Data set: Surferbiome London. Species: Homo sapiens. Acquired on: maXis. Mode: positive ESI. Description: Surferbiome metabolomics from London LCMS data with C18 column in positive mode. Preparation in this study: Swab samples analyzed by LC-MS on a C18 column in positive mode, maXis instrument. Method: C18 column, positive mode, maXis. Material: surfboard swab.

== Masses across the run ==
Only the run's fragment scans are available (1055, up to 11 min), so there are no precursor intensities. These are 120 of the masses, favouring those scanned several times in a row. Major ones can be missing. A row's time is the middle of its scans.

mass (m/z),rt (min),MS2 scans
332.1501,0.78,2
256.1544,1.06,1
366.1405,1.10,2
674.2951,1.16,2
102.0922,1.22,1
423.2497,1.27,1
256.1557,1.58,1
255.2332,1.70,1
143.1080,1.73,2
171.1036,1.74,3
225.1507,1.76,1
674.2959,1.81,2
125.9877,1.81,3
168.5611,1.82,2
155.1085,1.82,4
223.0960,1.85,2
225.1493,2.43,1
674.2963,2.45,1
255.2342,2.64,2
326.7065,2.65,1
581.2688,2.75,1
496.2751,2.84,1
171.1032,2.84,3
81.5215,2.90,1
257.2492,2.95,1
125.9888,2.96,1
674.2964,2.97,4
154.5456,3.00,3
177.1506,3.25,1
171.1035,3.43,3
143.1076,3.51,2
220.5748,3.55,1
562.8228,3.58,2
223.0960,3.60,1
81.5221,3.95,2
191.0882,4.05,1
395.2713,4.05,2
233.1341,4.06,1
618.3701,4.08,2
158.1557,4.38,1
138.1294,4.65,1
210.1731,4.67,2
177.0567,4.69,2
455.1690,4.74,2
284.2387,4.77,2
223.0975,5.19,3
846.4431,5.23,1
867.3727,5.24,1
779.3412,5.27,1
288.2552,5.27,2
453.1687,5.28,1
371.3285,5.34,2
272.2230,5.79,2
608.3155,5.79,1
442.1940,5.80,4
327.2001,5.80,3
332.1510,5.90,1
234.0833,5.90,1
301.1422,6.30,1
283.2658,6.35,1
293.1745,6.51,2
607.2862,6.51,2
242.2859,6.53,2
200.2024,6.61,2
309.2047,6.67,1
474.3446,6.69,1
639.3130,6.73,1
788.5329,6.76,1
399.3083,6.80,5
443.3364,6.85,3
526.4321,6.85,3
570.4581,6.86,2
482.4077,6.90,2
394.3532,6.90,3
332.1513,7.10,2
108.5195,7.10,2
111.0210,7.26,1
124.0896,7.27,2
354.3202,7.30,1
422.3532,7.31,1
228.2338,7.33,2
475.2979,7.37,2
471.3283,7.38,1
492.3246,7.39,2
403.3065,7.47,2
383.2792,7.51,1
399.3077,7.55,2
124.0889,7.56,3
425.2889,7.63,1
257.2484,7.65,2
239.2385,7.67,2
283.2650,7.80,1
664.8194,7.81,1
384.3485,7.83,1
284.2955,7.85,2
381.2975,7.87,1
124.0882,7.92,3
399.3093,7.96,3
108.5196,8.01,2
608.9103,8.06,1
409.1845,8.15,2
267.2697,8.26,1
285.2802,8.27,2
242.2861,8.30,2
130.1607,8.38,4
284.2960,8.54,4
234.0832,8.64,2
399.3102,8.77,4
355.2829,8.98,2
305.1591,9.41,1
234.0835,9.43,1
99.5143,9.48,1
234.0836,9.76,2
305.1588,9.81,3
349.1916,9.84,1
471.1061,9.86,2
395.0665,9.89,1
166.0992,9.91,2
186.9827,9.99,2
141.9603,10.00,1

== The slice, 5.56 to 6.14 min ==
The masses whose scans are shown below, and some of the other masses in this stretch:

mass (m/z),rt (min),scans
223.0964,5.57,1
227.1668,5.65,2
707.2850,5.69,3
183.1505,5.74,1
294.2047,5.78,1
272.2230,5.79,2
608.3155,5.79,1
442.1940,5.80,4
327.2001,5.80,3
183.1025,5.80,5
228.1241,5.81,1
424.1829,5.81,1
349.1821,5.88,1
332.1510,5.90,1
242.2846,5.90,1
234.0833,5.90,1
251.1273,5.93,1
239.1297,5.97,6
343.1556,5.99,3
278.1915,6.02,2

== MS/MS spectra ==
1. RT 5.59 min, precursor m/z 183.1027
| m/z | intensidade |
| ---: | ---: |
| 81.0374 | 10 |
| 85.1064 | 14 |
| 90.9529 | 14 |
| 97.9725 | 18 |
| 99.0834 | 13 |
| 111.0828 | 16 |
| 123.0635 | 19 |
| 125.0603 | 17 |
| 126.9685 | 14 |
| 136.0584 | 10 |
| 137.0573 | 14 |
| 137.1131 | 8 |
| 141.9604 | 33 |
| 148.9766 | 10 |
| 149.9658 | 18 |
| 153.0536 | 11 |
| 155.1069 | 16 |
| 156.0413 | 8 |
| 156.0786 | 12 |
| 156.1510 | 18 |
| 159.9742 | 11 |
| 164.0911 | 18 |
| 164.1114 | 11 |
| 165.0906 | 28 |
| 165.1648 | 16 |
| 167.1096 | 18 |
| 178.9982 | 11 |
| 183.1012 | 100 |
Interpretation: Ion formula probably C10H15O3+. This scan alone may not settle the call. Some main peaks are unassigned, so the spectrum may be mixed.

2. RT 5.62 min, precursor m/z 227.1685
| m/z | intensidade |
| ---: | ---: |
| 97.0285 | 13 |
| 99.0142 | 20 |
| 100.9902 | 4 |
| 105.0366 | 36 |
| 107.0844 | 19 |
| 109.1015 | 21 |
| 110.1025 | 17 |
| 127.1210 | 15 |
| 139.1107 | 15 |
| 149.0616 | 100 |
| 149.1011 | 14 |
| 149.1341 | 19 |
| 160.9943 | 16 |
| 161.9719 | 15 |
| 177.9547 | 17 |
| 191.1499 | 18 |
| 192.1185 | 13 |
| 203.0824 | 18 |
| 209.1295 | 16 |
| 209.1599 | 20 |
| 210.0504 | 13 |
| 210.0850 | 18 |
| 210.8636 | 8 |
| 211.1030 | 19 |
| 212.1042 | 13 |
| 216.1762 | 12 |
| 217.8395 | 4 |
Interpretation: Unassigned.

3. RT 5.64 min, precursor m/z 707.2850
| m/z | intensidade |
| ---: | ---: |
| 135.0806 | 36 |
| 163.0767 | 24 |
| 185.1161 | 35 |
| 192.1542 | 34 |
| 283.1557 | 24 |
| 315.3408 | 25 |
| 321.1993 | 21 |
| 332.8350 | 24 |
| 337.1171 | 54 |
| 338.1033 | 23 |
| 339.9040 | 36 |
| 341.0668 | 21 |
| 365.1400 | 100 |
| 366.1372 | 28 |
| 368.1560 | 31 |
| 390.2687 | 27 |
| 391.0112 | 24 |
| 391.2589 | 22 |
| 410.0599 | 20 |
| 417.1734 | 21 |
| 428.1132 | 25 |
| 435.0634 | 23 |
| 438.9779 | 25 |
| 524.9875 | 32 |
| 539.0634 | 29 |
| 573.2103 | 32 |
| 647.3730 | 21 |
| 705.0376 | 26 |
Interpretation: Ion formula probably C40H44NaO10+. Another ion of the same compound would help confirm this.

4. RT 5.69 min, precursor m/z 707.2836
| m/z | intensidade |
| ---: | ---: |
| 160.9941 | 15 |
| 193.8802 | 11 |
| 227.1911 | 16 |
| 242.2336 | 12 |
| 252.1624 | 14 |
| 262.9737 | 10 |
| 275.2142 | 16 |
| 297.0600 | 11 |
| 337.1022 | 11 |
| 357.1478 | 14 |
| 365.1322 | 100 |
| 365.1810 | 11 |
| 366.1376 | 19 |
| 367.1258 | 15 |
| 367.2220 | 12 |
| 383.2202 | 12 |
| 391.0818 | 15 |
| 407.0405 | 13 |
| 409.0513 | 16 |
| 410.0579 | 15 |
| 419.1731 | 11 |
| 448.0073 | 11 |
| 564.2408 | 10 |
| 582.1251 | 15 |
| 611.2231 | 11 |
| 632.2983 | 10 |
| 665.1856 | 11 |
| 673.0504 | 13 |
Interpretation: Ion formula probably C40H44NaO10+. Another ion of the same compound would help confirm this. Confidence 0.55.
Peak formulas, by exact mass:
  410.0579 C19H15NaO9+•
  407.0405 C21H11O9+
  391.0818 C22H15O7+
  383.2202 C24H31O4+
  367.2220 C22H32NaO3+
  365.1810 C16H29O9+
  357.1478 C24H21O3+
  337.1022 C18H18NaO5+
  297.0600 C13H13O8+

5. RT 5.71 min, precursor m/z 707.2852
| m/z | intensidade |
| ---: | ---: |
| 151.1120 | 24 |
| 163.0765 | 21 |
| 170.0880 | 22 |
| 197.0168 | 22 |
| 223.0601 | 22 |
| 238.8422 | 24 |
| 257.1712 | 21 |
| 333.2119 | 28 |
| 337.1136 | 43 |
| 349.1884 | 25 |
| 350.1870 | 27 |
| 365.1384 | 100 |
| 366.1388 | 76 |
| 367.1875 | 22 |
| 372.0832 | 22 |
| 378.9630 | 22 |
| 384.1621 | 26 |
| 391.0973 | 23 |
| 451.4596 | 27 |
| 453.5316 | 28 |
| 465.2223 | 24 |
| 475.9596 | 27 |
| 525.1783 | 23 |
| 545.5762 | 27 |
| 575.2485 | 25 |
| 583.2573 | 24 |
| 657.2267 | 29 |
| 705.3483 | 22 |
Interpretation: Ion formula probably C40H44NaO10+. Another ion of the same compound would help confirm this. Confidence 0.62.
Peak formulas, by exact mass:
  465.2223 C26H34NaO6+
  372.0832 C19H16O8+•
  366.1388 C29H18+•
  350.1870 C23H26O3+•
  337.1136 C13H21O10+
  257.1712 C12H26NaO4+
  223.0601 C11H11O5+
  151.1120 C10H15O+

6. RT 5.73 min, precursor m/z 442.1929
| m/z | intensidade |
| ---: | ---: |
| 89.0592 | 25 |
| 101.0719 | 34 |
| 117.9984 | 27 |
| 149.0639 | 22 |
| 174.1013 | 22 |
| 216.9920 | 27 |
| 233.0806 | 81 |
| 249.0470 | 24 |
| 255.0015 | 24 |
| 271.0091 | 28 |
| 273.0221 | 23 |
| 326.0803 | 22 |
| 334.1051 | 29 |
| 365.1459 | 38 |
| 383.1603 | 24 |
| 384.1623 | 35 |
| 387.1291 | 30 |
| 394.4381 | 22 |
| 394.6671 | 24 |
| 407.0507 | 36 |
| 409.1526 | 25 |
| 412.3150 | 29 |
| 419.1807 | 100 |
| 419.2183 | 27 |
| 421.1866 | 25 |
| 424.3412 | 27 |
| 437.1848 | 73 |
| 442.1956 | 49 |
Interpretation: Fragments with one fitting formula: 174.1013 C10H12N3+, 89.0592 C4H9O2+. Often a marker: 89.0592 (polyethylene glycol unit); isomers are possible.

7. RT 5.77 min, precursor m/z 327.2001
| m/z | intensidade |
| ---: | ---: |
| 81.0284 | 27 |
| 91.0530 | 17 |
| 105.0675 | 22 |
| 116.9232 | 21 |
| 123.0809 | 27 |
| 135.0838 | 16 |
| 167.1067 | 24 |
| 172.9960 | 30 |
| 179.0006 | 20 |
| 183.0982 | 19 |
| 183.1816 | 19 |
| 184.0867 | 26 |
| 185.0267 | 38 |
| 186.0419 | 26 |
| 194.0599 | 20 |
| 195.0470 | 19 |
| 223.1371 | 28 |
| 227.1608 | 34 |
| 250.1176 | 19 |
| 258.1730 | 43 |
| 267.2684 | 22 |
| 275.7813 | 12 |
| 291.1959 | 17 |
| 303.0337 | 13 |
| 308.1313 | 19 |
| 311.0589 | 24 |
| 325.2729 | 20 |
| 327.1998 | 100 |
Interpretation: Fragments with one fitting formula: 123.0809 C8H11O+, 91.0530 C7H7+. Often a marker: 91.0530 (benzyl or tropylium); isomers are possible.

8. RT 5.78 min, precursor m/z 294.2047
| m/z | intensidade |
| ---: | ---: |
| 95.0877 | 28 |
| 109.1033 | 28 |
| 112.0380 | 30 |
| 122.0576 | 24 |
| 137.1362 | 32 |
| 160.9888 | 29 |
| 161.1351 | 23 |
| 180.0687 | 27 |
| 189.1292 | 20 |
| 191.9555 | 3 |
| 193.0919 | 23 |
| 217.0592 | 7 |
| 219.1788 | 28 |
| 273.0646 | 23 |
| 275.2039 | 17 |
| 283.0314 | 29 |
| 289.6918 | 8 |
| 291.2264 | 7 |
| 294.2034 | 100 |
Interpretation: Ion formula C15H29NNaO3+; adduct and structure open. Another ion of the same compound would help confirm this.

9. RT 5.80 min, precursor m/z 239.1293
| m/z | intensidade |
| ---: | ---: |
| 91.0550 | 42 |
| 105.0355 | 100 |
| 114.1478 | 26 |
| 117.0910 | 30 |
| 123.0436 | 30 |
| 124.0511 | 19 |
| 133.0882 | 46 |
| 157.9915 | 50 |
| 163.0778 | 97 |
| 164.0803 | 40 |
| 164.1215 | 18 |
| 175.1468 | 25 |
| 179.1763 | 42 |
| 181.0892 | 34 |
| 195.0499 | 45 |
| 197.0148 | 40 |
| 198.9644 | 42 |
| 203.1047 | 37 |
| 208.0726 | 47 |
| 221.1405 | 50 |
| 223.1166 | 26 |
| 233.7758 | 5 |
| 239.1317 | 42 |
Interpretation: Ion formula C13H19O4+; adduct and structure open. This scan alone may not settle the call. Some main peaks are unassigned, so the spectrum may be mixed.

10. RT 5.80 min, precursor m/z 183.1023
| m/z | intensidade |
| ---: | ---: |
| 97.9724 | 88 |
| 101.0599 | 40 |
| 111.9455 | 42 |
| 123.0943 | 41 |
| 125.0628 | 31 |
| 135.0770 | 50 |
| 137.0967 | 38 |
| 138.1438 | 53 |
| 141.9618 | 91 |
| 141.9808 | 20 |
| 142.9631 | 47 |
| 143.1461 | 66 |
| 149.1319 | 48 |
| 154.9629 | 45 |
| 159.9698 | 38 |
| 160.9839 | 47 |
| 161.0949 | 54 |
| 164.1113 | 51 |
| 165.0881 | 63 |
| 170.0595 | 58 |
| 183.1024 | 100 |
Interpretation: Neutral losses: CH2O2 to 137.0967. Fragments with one fitting formula: 101.0599 C5H9O2+.

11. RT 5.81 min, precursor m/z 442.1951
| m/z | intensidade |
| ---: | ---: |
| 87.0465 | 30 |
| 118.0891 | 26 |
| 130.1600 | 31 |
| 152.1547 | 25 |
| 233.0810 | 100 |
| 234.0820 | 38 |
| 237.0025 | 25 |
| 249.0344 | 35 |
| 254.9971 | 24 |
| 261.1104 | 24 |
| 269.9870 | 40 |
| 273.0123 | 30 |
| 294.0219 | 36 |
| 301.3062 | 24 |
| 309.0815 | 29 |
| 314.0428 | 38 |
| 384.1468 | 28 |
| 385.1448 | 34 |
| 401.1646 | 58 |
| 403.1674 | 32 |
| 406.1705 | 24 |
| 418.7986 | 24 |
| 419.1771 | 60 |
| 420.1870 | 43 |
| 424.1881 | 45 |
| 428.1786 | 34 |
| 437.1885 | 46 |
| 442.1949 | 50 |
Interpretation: Neutral losses: 2 H2O to 406.1705, C12H20O10 to 118.0891.

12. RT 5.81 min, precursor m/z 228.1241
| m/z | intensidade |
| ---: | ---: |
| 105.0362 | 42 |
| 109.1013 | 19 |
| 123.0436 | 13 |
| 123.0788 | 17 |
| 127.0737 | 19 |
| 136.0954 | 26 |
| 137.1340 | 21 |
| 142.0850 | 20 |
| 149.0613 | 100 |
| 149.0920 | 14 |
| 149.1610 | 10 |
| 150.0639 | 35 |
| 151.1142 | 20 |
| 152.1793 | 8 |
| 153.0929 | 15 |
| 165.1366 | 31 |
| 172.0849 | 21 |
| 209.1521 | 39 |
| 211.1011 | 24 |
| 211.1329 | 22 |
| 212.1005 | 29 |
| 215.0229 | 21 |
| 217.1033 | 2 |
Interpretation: Ion formula probably C11H18NO4+. This spectrum alone may not be enough to confirm it. Some main peaks are unassigned, so the spectrum may be mixed.

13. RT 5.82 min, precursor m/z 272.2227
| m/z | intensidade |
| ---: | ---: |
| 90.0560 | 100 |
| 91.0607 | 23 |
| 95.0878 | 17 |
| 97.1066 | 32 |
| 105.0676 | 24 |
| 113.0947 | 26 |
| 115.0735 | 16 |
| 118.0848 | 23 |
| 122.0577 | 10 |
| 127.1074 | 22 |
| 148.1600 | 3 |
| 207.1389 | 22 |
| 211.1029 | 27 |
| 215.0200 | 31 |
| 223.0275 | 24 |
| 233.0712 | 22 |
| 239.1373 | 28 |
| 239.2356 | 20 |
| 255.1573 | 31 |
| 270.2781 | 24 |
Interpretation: Ion formula probably C15H30NO3+. Some main peaks are unassigned, so the spectrum may be mixed.

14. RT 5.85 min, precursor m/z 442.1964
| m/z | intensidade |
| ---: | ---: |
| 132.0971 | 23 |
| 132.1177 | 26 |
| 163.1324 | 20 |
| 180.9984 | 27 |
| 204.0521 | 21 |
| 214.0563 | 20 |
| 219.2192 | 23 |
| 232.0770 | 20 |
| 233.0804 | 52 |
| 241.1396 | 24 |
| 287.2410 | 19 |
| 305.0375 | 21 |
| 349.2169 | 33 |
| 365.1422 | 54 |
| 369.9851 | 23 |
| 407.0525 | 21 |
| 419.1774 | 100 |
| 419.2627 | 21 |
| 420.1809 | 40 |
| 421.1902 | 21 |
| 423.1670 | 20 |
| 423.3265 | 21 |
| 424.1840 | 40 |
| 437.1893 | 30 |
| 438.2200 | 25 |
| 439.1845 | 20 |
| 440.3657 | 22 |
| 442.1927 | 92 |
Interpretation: Neutral losses: H2O to 424.1840. Fragments with one fitting formula: 163.1324 C8H19O3+.

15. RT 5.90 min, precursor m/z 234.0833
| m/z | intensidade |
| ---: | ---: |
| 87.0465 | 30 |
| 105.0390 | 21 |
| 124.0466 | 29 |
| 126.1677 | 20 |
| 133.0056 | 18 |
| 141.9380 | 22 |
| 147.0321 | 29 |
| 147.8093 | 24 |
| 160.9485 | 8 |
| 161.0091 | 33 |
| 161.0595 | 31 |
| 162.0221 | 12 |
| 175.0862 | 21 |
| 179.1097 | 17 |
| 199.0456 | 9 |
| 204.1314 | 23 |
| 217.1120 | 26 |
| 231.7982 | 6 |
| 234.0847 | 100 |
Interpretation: Neutral losses: H2O + NH3 to 199.0456, C5H7NO3 to 105.0390.

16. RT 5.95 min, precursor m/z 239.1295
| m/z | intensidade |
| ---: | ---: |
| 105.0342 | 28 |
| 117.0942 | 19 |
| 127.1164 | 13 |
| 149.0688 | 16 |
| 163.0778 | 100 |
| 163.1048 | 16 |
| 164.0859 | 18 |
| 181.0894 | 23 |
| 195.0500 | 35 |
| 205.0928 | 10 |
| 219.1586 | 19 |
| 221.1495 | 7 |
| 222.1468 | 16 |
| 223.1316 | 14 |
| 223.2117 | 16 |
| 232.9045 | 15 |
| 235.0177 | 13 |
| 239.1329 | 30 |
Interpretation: Ion formula C13H19O4+; adduct and structure open. This scan alone may not settle the call. Some main peaks are unassigned, so the spectrum may be mixed.

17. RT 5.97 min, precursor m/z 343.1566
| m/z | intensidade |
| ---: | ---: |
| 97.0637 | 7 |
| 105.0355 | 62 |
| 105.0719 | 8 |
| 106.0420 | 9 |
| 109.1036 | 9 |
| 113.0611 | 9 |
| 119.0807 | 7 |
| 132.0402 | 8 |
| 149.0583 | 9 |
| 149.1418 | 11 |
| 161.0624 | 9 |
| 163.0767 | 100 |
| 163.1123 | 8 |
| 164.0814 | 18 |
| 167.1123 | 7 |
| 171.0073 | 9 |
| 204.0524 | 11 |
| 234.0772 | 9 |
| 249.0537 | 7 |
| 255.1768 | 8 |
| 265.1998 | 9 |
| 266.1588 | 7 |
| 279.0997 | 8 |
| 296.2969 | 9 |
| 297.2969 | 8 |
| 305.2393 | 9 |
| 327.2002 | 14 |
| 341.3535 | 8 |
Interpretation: Ion formula C20H23O5+; adduct and structure open. This scan alone may not settle the call. Some main peaks are unassigned, so the spectrum may be mixed.

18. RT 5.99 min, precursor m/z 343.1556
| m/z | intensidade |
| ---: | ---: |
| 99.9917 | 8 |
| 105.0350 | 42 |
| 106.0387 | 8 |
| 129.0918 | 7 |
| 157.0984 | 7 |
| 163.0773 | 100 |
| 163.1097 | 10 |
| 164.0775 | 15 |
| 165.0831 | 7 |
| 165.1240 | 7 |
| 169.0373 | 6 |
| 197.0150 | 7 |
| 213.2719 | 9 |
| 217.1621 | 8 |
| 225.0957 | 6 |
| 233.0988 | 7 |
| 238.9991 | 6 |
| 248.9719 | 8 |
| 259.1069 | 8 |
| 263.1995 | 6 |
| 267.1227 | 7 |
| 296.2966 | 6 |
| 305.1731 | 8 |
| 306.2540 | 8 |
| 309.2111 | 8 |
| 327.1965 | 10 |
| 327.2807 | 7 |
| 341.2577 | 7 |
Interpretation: Ion formula probably C20H23O5+. Some main peaks are unassigned, so the spectrum may be mixed.

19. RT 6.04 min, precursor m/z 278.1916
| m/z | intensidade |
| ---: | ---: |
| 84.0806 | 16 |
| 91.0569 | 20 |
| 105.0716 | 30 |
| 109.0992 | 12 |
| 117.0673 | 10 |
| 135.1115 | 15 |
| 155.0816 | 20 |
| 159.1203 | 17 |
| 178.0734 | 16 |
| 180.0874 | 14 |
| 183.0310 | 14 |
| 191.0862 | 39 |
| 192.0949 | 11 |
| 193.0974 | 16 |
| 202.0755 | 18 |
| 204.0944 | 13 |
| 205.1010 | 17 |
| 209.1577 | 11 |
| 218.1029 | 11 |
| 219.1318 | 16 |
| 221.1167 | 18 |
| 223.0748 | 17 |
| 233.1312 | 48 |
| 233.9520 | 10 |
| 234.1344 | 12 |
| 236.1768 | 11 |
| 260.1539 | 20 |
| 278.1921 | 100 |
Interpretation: Unassigned.

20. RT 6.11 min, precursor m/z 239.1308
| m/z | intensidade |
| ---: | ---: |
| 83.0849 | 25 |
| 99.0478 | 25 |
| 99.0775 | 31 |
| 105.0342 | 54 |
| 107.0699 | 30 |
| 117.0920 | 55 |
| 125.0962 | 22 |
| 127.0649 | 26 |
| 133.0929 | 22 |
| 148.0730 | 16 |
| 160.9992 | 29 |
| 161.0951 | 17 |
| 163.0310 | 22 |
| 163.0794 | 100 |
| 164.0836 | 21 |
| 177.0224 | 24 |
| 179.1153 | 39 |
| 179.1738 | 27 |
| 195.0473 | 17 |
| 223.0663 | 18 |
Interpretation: Fragments with one fitting formula: 107.0699 C4H11O3+, 83.0849 C6H11+.

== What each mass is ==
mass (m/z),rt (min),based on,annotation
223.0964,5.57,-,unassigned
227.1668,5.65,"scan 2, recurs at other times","unassigned (perhaps background, or a peak's tail)"
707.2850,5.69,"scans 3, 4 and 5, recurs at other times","tentatively C40H44NaO10+ (perhaps background, or a peak's tail)"
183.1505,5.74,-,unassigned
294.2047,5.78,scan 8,probably C15H29NNaO3+
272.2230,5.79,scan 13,tentatively C15H30NO3+ (the spectrum may be mixed)
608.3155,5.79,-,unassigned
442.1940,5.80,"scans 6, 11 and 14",unassigned
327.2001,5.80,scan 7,unassigned
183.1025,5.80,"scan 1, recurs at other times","tentatively C10H15O3+ (the spectrum may be mixed) (perhaps background, or a peak's tail)"
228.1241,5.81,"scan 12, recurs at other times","tentatively C11H18NO4+ (the spectrum may be mixed) (perhaps background, or a peak's tail)"
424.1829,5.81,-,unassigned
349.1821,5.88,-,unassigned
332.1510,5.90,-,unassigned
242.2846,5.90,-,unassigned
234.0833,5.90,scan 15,unassigned
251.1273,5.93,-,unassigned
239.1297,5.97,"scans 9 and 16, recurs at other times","probably C13H19O4+ (the spectrum may be mixed) (perhaps background, or a peak's tail)"
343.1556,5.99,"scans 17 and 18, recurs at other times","probably C20H23O5+ (the spectrum may be mixed) (perhaps background, or a peak's tail)"
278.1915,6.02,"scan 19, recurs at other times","unassigned (perhaps background, or a peak's tail)"